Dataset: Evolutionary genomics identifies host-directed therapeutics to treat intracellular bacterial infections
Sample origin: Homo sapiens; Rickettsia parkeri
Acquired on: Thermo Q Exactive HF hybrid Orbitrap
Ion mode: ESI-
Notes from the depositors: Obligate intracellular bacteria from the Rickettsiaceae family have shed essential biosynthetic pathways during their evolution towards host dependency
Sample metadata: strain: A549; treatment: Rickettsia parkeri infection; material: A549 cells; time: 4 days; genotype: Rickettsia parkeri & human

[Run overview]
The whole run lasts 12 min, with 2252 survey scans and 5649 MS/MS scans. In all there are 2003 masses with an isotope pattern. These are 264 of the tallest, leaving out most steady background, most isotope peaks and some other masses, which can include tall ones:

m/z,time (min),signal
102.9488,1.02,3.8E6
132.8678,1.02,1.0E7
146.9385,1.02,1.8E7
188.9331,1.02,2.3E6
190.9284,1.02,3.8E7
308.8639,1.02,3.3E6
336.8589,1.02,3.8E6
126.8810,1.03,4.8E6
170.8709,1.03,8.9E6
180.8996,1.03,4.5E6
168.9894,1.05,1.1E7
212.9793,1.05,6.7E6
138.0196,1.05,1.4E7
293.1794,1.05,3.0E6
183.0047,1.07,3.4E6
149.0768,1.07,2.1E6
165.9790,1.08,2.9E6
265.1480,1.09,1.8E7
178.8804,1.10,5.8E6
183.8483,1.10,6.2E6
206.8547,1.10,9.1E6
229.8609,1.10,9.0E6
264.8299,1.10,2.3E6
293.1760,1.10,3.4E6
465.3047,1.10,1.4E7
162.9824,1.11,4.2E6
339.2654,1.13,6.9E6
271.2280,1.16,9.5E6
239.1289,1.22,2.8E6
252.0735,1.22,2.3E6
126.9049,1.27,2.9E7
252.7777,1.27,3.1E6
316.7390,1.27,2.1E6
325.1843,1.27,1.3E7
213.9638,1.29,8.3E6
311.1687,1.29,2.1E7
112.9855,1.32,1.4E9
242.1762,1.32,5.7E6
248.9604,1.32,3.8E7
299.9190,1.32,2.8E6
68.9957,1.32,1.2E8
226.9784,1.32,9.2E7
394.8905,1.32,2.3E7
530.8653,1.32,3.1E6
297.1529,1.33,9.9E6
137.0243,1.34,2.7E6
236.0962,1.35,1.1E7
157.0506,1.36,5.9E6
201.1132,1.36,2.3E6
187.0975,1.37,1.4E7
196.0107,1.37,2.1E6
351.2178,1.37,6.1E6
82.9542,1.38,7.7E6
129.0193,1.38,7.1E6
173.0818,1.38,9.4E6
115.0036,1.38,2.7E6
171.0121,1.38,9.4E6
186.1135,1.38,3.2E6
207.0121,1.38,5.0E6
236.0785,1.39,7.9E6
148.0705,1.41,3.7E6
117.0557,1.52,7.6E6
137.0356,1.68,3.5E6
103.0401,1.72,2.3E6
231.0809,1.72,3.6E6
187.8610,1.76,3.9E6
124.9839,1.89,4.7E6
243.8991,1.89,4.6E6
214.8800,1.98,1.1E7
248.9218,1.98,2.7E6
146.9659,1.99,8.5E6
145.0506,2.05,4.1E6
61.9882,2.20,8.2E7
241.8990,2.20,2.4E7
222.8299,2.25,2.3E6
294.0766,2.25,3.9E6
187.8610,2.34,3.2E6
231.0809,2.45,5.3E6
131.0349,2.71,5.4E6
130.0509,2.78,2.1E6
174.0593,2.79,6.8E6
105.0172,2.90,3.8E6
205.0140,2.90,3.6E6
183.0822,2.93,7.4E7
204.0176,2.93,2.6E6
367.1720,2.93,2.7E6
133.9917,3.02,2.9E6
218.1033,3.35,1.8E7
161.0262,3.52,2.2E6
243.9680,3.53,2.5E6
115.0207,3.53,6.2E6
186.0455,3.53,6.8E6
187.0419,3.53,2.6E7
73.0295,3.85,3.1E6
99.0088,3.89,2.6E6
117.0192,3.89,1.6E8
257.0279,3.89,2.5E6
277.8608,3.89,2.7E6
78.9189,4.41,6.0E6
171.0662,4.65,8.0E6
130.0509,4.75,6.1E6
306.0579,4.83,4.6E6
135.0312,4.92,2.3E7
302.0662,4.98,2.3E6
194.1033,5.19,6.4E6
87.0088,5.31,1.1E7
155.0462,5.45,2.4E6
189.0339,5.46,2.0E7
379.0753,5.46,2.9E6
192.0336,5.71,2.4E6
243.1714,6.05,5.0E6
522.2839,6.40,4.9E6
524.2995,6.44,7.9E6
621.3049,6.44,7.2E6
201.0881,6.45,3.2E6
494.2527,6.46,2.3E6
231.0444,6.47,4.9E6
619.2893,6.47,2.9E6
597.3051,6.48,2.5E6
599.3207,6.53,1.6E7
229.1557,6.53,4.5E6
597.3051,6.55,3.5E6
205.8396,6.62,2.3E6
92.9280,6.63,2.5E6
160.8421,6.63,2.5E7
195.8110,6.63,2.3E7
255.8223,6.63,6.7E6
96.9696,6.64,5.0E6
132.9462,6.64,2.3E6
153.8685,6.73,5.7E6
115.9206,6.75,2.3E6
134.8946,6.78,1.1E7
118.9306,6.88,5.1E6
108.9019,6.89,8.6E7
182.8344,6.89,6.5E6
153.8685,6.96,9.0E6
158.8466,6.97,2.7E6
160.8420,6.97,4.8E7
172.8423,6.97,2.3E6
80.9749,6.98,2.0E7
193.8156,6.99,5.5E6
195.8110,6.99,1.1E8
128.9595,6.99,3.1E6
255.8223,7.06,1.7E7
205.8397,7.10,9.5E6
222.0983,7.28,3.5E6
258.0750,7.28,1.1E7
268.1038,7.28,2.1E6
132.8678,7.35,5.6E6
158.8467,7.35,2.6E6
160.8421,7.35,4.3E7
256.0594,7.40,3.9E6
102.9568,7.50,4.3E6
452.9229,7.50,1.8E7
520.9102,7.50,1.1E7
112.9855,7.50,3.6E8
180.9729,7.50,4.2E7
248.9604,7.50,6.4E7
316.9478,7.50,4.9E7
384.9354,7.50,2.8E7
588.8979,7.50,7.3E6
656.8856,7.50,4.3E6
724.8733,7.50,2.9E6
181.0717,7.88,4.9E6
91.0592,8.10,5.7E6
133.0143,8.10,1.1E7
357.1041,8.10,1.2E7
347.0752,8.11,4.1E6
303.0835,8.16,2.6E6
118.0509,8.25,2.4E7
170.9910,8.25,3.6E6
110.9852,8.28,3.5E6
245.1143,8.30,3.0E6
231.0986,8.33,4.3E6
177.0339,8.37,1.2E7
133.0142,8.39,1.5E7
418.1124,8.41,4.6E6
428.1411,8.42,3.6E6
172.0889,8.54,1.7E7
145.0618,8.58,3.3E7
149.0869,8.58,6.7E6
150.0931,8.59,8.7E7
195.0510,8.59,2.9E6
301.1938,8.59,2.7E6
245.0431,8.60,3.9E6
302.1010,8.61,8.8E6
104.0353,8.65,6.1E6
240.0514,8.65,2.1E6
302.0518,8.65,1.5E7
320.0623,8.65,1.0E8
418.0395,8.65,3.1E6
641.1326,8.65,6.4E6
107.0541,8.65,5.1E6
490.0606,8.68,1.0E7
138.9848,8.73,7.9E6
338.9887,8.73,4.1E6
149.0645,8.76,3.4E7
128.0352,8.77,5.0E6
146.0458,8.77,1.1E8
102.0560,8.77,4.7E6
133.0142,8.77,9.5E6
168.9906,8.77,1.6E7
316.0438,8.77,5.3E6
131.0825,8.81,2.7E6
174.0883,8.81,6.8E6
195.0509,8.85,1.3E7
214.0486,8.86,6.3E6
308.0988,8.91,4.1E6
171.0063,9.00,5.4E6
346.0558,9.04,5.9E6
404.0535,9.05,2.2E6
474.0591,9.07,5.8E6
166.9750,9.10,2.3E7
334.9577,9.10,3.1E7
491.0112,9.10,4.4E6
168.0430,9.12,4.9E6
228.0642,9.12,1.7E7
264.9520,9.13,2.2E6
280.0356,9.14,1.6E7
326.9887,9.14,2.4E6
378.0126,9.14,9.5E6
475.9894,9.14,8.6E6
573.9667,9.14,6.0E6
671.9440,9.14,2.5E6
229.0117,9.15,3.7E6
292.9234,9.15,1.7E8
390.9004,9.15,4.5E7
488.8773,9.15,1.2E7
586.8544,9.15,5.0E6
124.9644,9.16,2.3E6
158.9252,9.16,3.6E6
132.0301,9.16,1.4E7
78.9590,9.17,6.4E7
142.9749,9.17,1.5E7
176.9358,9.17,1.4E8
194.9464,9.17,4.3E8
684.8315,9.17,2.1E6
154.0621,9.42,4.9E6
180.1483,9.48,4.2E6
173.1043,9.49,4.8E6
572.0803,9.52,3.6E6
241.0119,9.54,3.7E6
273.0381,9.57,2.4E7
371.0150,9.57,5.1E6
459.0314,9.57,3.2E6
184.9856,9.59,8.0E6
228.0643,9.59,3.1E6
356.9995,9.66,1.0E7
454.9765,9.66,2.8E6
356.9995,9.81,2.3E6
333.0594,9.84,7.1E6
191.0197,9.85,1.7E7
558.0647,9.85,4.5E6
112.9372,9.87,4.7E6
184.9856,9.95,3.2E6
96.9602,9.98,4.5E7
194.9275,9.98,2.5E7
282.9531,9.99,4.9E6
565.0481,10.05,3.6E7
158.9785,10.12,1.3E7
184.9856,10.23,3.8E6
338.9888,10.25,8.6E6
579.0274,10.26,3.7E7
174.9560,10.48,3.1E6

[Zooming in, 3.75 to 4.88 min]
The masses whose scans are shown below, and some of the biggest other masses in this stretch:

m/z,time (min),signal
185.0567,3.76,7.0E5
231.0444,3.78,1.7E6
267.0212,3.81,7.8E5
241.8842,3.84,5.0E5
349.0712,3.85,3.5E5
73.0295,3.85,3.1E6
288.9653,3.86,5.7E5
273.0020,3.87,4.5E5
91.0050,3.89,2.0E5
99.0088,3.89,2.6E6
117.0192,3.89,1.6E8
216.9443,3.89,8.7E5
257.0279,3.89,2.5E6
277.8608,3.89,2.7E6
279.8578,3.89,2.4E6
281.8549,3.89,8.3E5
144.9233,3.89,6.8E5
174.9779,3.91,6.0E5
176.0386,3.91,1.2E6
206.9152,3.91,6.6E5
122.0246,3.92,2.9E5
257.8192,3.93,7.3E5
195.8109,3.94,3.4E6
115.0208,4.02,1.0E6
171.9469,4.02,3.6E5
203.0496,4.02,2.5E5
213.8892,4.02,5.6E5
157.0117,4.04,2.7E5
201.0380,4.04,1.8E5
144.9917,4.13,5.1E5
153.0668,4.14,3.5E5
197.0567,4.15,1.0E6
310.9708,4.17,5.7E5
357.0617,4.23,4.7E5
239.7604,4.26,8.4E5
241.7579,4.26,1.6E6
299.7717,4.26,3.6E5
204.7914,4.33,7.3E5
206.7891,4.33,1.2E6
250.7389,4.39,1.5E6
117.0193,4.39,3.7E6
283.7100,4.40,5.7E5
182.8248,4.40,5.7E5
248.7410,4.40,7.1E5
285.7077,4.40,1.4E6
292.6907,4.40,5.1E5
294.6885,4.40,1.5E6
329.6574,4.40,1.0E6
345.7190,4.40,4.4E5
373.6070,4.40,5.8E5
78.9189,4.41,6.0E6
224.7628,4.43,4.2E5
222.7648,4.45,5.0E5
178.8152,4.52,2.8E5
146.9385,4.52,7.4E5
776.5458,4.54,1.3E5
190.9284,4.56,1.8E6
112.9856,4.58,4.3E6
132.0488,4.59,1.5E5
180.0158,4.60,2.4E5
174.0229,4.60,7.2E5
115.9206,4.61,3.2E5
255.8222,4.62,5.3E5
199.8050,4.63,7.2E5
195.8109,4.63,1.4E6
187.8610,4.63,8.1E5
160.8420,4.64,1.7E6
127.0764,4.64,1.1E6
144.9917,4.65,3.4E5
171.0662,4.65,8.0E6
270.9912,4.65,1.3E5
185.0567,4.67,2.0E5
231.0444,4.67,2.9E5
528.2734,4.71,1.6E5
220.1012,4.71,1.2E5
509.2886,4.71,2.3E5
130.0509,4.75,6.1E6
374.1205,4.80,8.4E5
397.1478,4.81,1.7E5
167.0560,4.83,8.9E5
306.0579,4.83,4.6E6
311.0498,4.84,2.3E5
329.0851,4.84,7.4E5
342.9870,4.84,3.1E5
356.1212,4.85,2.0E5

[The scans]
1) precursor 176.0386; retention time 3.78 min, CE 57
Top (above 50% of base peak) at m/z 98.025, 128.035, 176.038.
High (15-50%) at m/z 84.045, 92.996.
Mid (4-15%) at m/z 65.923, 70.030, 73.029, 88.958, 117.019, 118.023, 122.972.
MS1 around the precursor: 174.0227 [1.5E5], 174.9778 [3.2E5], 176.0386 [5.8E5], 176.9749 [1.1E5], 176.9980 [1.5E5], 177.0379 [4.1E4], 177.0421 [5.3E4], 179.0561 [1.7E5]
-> Likely N-formyl-l-methionine, CSCCC(NC=O)C(=O)O (C6H11NO3S, [M-H]-). Likely class: Carboxylic acids and derivatives.
Candidates for C6H11NO3S [M-H]-, with the chance of each:
N-formyl-l-methionine, CSCCC(NC=O)C(=O)O (0.72)
none of these (0.28)
Peaks:
m/z 70.030 C3H4NO- (C3H6O2S lost)
m/z 73.029 C3H5O2- (C3H5NOS lost)
m/z 84.045 C4H6NO- (C2H4O2S lost)
m/z 98.025 C4H4NO2- (C2H6OS lost)
m/z 128.035 C5H6NO3- (CH4S lost)
m/z 176.038 C6H10NO3S- precursor

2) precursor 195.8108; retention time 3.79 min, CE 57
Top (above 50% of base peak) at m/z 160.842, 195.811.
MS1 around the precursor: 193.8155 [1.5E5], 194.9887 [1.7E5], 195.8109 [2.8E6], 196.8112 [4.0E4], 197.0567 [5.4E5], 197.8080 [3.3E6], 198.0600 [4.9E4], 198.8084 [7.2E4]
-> Likely inorganic or metal-containing ion. A better scan would help confirm this.

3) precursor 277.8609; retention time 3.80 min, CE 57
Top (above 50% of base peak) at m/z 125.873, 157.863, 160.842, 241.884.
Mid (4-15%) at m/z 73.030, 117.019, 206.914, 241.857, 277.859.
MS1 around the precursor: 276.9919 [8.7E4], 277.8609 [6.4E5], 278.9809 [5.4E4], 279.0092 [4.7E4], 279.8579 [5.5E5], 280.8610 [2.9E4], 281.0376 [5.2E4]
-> Likely inorganic or metal-containing ion.

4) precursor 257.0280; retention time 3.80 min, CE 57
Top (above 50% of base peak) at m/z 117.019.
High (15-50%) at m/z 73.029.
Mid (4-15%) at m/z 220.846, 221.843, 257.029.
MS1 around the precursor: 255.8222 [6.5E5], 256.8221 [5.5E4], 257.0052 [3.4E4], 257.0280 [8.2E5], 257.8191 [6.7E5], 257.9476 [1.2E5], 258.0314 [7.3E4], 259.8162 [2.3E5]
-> No formula scored well. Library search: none.

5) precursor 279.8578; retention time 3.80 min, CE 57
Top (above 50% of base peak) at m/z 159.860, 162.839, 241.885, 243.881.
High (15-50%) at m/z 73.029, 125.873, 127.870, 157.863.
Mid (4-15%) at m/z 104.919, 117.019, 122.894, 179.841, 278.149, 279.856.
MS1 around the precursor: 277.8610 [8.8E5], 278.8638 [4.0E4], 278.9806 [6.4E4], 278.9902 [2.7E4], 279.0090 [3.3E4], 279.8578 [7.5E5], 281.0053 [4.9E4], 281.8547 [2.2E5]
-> Likely inorganic or metal-containing ion.

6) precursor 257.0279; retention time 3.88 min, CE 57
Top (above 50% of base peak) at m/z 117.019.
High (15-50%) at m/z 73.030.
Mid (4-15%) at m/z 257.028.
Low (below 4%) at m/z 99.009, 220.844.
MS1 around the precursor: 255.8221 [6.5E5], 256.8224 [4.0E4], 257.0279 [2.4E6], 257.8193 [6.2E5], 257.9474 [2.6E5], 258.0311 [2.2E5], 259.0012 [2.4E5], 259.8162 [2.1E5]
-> Likely inorganic or metal-containing ion. A better scan would help confirm this.

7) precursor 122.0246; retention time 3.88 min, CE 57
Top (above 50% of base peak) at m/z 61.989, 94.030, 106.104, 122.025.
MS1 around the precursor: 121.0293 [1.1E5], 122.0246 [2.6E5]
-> The ion is C6H4NO2-. A better scan would help confirm this.

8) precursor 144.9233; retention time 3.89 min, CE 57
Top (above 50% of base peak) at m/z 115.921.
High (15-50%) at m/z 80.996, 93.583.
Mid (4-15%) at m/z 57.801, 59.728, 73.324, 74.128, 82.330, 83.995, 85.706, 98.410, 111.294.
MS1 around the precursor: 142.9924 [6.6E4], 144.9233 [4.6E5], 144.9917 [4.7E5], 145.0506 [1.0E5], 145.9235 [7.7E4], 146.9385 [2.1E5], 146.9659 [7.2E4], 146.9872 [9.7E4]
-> Probably not a sample metabolite as such: iron adduct ion, FeC2HO4-. A better scan would help confirm this. The spectrum may be mixed.

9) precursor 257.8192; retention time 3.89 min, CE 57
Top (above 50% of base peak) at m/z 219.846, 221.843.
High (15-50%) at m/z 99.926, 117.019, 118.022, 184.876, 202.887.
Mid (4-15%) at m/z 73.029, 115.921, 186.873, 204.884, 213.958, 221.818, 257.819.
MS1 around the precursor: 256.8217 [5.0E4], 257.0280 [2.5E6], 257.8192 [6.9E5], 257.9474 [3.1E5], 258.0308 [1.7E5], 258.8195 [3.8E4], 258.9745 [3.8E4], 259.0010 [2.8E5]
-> Likely inorganic or metal-containing ion.

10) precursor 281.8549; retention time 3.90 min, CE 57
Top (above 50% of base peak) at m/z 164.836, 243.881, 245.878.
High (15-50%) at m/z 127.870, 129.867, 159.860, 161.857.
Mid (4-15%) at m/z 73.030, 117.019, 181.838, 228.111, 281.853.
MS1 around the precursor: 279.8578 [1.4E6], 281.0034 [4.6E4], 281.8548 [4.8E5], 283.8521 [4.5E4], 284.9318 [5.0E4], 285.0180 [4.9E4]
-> Likely inorganic or metal-containing ion.

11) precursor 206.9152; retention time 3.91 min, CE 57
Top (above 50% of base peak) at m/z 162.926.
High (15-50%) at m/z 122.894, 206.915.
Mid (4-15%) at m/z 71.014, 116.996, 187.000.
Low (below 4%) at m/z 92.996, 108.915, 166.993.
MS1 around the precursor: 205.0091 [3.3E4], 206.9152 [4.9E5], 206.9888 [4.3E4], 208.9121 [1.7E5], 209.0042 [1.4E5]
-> Likely inorganic or metal-containing ion.

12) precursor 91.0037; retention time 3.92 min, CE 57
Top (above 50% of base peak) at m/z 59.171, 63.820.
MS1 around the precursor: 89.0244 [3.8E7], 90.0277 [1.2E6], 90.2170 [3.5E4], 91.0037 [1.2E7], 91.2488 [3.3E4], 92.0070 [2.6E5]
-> Ion formula probably C2H3O4-. A better scan would help confirm this. Some main peaks are unassigned, so the spectrum may be mixed.

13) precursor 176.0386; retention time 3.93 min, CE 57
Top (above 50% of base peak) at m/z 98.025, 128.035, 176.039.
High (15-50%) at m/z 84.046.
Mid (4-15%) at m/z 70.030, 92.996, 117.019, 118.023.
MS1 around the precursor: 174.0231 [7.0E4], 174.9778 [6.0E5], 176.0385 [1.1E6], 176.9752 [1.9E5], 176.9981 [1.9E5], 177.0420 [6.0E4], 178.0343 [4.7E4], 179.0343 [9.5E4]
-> Likely N-formyl-l-methionine, CSCCC(NC=O)C(=O)O (C6H11NO3S, [M-H]-). Likely class: Carboxylic acids and derivatives.
Candidates for C6H11NO3S [M-H]-, with the chance of each:
N-formyl-l-methionine, CSCCC(NC=O)C(=O)O (0.73)
none of these (0.27)
Peaks:
m/z 70.030 C3H4NO- (C3H6O2S lost)
m/z 84.046 C4H6NO- (C2H4O2S lost)
m/z 98.025 C4H4NO2- (C2H6OS lost)
m/z 128.035 C5H6NO3- (CH4S lost)
m/z 176.039 C6H10NO3S- precursor

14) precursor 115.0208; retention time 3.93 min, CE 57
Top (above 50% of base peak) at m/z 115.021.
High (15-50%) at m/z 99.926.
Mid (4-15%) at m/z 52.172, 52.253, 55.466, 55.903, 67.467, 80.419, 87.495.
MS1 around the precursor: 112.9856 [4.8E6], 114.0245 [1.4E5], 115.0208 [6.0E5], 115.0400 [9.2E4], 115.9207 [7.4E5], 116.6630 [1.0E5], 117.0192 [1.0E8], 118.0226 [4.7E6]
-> Likely inorganic or metal-containing ion. A better scan would help confirm this.

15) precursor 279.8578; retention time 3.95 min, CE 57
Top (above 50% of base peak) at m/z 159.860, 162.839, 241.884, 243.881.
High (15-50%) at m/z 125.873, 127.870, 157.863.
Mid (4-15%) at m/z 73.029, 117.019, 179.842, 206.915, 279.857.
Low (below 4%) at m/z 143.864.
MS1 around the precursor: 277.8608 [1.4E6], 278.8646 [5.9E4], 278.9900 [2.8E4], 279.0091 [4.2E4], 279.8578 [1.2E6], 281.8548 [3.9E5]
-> Likely inorganic or metal-containing ion.

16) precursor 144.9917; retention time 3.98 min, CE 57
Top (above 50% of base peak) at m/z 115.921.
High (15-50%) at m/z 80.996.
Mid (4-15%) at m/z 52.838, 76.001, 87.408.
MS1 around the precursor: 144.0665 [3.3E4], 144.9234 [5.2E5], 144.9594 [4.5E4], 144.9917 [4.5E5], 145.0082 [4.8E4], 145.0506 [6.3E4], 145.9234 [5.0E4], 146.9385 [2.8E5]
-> Ion formula probably C3HF4O2-. A better scan would help confirm this. Some main peaks are unassigned, so the spectrum may be mixed. The spectrum may be mixed.

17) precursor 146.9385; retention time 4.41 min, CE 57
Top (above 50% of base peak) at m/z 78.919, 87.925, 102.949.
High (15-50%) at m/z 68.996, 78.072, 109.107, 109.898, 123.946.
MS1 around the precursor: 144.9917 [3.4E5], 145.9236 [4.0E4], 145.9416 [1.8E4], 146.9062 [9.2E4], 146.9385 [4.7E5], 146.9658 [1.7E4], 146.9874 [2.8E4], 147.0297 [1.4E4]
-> Likely inorganic or metal-containing ion.

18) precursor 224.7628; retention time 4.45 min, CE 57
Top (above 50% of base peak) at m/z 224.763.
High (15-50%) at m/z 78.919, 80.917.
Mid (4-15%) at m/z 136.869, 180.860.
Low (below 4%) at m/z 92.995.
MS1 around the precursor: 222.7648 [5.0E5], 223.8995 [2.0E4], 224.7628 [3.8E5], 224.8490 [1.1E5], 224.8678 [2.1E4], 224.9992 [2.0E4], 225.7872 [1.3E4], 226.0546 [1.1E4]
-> Likely inorganic or metal-containing ion.

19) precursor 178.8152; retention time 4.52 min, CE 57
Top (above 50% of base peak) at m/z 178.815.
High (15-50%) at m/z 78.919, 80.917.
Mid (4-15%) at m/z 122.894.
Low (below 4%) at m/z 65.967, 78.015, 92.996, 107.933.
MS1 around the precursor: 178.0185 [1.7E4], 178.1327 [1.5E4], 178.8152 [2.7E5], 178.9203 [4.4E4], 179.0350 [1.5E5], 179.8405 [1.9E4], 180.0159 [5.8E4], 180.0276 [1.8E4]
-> Likely inorganic or metal-containing ion.

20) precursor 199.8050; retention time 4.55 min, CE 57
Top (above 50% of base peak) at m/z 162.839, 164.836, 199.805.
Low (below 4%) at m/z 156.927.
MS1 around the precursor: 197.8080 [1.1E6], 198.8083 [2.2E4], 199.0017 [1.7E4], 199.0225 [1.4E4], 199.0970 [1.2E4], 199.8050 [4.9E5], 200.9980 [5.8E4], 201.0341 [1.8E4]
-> Likely inorganic or metal-containing ion. A better scan would help confirm this.

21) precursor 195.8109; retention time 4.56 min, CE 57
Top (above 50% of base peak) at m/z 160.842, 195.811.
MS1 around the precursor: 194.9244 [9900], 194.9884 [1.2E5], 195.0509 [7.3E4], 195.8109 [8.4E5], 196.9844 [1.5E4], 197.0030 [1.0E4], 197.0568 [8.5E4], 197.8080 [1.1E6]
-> Likely inorganic or metal-containing ion. A better scan would help confirm this.

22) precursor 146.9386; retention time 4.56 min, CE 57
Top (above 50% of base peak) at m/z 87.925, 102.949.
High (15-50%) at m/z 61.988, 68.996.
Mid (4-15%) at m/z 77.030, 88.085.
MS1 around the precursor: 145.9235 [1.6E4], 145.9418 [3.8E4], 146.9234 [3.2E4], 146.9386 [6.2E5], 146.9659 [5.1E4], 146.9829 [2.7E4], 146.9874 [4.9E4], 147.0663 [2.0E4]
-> Likely inorganic or metal-containing ion.

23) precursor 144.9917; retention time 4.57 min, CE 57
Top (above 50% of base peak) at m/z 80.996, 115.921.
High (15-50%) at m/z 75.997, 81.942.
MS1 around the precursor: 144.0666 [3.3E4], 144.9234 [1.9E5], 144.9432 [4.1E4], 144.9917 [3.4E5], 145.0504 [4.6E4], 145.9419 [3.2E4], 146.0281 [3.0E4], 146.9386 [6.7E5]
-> Ion formula probably C3HF4O2-. Some main peaks are unassigned, so the spectrum may be mixed.

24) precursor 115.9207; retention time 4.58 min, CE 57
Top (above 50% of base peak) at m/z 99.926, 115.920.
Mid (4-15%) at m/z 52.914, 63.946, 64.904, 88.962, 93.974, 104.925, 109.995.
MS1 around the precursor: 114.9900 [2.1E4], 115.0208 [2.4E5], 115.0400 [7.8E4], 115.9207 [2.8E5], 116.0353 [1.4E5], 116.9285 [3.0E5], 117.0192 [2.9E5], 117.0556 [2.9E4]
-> Likely inorganic or metal-containing ion.

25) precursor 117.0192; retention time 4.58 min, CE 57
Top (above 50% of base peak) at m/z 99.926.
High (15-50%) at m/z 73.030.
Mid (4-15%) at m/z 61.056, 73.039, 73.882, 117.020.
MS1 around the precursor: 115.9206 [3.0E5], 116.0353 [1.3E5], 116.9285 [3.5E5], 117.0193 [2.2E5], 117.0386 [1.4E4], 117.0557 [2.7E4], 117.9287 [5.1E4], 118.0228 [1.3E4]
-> Likely formula C4H6O4 ([M-H]-, ion C4H5O4-). The spectrum may be mixed.

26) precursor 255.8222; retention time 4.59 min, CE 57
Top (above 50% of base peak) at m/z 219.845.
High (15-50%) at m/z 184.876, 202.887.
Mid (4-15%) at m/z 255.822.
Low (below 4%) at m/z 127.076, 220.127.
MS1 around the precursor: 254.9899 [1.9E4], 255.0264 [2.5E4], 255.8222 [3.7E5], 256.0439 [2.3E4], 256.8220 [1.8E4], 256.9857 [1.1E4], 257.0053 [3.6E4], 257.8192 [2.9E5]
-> Likely inorganic or metal-containing ion.

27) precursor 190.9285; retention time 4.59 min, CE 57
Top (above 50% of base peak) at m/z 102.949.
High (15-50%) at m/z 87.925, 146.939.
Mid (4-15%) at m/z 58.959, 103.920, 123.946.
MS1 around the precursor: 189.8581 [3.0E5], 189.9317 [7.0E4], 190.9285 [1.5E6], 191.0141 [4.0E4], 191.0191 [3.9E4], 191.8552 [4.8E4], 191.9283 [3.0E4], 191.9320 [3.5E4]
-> Likely inorganic or metal-containing ion.

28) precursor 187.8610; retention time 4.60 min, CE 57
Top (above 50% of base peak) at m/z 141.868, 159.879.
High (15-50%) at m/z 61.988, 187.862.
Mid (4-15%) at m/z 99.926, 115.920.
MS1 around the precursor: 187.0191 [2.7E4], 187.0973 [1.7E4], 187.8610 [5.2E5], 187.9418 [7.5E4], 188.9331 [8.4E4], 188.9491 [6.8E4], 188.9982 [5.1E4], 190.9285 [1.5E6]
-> Likely inorganic or metal-containing ion.

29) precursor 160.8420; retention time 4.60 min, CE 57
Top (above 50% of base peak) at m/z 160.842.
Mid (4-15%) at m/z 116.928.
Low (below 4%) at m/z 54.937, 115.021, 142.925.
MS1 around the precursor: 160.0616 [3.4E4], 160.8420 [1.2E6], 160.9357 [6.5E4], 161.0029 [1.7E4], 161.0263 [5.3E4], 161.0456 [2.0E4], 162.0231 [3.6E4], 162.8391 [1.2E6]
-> Likely inorganic or metal-containing ion. A better scan would help confirm this.

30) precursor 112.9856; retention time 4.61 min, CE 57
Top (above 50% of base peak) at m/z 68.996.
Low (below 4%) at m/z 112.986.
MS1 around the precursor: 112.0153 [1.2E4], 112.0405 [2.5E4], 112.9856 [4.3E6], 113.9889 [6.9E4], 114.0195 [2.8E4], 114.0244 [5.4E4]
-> Tentatively Trifluoroacetic acid, O=C(O)C(F)(F)F (C2HF3O2, [M-H]-). Likely class: Carboxylic acids and derivatives. A better scan would help confirm this.
Candidates for C2HF3O2 [M-H]-, with the chance of each:
Trifluoroacetic acid, O=C(O)C(F)(F)F (0.54)
2,2-difluoro-2-hydroxyacetyl fluoride, O=C(F)C(O)(F)F (0.09)
difluoromethyl carbonofluoridate, O=C(F)OC(F)F (0.04)
none of these (0.33)
Peaks:
m/z 68.996 CF3- (CO2 lost)
m/z 112.986 C2F3O2- precursor

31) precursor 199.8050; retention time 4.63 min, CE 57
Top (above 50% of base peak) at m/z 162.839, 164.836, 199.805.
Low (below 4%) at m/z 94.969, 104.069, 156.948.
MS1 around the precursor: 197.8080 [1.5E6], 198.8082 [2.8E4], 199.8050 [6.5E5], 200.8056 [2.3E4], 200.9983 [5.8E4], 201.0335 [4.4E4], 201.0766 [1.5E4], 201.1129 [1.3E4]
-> Likely inorganic or metal-containing ion. A better scan would help confirm this.

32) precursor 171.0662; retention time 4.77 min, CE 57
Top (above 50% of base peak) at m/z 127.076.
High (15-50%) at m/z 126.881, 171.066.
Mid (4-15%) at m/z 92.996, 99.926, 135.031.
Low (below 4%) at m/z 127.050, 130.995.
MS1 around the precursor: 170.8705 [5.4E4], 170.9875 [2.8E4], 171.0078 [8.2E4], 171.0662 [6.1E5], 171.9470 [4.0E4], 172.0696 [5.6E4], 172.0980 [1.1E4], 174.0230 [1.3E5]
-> Likely formula C8H12O4 ([M-H]-, ion C8H11O4-).
Candidates for C8H12O4 [M-H]-, with the chance of each:
1,4-Cyclohexanedicarboxylic acid, O=C(O)C1CCC(C(=O)O)CC1 (0.30)
1,3-Cyclohexanedicarboxylic acid, O=C(O)C1CCCC(C(=O)O)C1 (0.06)
cyclohexane-1,1-dicarboxylic acid, O=C(O)C1(C(=O)O)CCCCC1 (0.05)
1,2-Cyclohexanedicarboxylic acid, O=C(O)C1CCCCC1C(=O)O (0.04)
none of these (0.55)
Peaks:
m/z 127.076 C7H11O2- (CO2 lost)
m/z 171.066 C8H11O4- precursor

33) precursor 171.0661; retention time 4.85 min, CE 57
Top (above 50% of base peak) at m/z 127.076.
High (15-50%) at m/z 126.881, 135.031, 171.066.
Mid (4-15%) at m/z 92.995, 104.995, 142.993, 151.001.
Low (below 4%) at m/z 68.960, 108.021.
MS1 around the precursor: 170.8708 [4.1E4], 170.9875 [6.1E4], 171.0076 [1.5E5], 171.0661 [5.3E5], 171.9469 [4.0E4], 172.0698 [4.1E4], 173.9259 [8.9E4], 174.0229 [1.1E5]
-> Likely formula C8H12O4 ([M-H]-, ion C8H11O4-).
Candidates for C8H12O4 [M-H]-, with the chance of each:
1,4-Cyclohexanedicarboxylic acid, O=C(O)C1CCC(C(=O)O)CC1 (0.30)
1,3-Cyclohexanedicarboxylic acid, O=C(O)C1CCCC(C(=O)O)C1 (0.06)
cyclohexane-1,1-dicarboxylic acid, O=C(O)C1(C(=O)O)CCCCC1 (0.05)
1,2-Cyclohexanedicarboxylic acid, O=C(O)C1CCCCC1C(=O)O (0.04)
none of these (0.55)
Peaks:
m/z 127.076 C7H11O2- (CO2 lost)
m/z 171.066 C8H11O4- precursor

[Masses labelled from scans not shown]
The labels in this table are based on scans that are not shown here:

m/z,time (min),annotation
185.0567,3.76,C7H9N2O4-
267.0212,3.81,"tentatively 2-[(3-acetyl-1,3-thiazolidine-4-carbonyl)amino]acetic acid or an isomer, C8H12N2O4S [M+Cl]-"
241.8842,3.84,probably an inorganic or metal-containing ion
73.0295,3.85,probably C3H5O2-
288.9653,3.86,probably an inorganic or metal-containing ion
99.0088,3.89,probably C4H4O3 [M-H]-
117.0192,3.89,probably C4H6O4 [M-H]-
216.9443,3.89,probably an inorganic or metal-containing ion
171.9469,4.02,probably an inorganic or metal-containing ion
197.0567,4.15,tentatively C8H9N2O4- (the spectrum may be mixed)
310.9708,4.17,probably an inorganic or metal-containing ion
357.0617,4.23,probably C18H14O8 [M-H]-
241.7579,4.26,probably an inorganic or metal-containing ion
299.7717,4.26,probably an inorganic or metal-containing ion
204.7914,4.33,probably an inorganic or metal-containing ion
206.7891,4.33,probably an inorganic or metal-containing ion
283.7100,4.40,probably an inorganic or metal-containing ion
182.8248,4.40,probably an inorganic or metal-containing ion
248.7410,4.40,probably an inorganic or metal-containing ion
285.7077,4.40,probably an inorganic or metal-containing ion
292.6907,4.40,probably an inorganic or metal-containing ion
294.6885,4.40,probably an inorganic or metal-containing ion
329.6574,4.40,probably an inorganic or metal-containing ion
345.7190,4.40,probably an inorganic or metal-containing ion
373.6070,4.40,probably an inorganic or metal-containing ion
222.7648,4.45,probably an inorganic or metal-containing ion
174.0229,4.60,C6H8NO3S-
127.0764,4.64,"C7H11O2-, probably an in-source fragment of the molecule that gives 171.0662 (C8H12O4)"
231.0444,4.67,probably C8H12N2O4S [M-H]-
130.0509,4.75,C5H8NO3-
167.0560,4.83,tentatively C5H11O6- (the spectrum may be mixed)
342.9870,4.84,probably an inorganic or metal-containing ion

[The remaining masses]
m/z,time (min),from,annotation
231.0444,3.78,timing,probably [M-H]- of the molecule that gives 267.0212 (C8H12N2O4S)
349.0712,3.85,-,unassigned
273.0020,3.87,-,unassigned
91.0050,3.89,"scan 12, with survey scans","probably an isotope peak of 89.0084, and not the ion that its scan alone suggests"
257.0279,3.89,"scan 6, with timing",probably [2M+Na-2H]- of the molecule that gives 117.0192 (C4H6O4)
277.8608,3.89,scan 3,probably an inorganic or metal-containing ion
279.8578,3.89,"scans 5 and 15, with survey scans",probably an isotope peak of 277.8608
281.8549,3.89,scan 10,probably an inorganic or metal-containing ion
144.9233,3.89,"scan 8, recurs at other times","probably an iron adduct ion (perhaps background, or a peak's tail)"
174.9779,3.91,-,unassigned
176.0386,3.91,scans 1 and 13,"likely N-formyl-l-methionine, C6H11NO3S [M-H]-"
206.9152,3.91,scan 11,probably an inorganic or metal-containing ion
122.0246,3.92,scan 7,probably C6H4NO2-
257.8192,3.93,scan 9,probably an inorganic or metal-containing ion
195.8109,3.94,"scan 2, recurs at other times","probably an inorganic or metal-containing ion (perhaps background, or a peak's tail)"
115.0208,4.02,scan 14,probably an inorganic or metal-containing ion
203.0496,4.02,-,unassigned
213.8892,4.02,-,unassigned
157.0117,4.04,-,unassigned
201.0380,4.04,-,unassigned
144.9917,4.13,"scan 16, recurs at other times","tentatively C3HF4O2- (the spectrum may be mixed) (perhaps background, or a peak's tail)"
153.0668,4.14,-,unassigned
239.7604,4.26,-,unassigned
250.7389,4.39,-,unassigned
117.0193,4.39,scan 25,probably C4H6O4 [M-H]- (the spectrum may be mixed)
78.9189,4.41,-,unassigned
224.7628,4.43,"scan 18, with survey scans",probably an isotope peak of 222.7648
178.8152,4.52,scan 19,probably an inorganic or metal-containing ion
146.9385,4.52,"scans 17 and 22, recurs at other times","probably an inorganic or metal-containing ion (perhaps background, or a peak's tail)"
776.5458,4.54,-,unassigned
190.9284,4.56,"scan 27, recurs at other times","probably an inorganic or metal-containing ion (perhaps background, or a peak's tail)"
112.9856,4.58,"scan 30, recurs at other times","tentatively Trifluoroacetic acid, C2HF3O2 [M-H]-, usually a lab contaminant (perhaps background, or a peak's tail)"
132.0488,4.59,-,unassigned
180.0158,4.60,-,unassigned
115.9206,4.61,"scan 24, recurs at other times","probably an inorganic or metal-containing ion (perhaps background, or a peak's tail)"
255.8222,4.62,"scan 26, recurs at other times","probably an inorganic or metal-containing ion (perhaps background, or a peak's tail)"
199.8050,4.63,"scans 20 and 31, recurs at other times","probably an inorganic or metal-containing ion (perhaps background, or a peak's tail)"
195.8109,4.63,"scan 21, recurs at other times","probably an inorganic or metal-containing ion (perhaps background, or a peak's tail)"
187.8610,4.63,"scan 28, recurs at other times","probably an inorganic or metal-containing ion (perhaps background, or a peak's tail)"
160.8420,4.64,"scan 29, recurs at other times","probably an inorganic or metal-containing ion (perhaps background, or a peak's tail)"
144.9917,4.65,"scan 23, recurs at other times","tentatively C3HF4O2- (the spectrum may be mixed) (perhaps background, or a peak's tail)"
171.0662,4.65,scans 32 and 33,probably C8H12O4 [M-H]-
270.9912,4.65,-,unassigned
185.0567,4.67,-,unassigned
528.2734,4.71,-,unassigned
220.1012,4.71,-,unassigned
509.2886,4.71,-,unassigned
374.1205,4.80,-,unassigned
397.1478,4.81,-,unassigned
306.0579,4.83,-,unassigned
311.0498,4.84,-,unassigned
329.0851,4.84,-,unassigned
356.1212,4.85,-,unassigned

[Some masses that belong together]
- At 3.81 min, 2 masses probably come from one molecule, tentatively 2-[(3-acetyl-1,3-thiazolidine-4-carbonyl)amino]acetic acid or an isomer (C8H12N2O4S): 267.0212 [M+Cl]- and 231.0444 [M-H]-.
- At 3.89 min, 2 masses probably come from one molecule, C4H6O4: 117.0192 [M-H]- and 257.0279 [2M+Na-2H]-.
- At 4.65 min, 2 masses probably come from one molecule, C8H12O4: 171.0662 [M-H]- and 127.0764 fragment.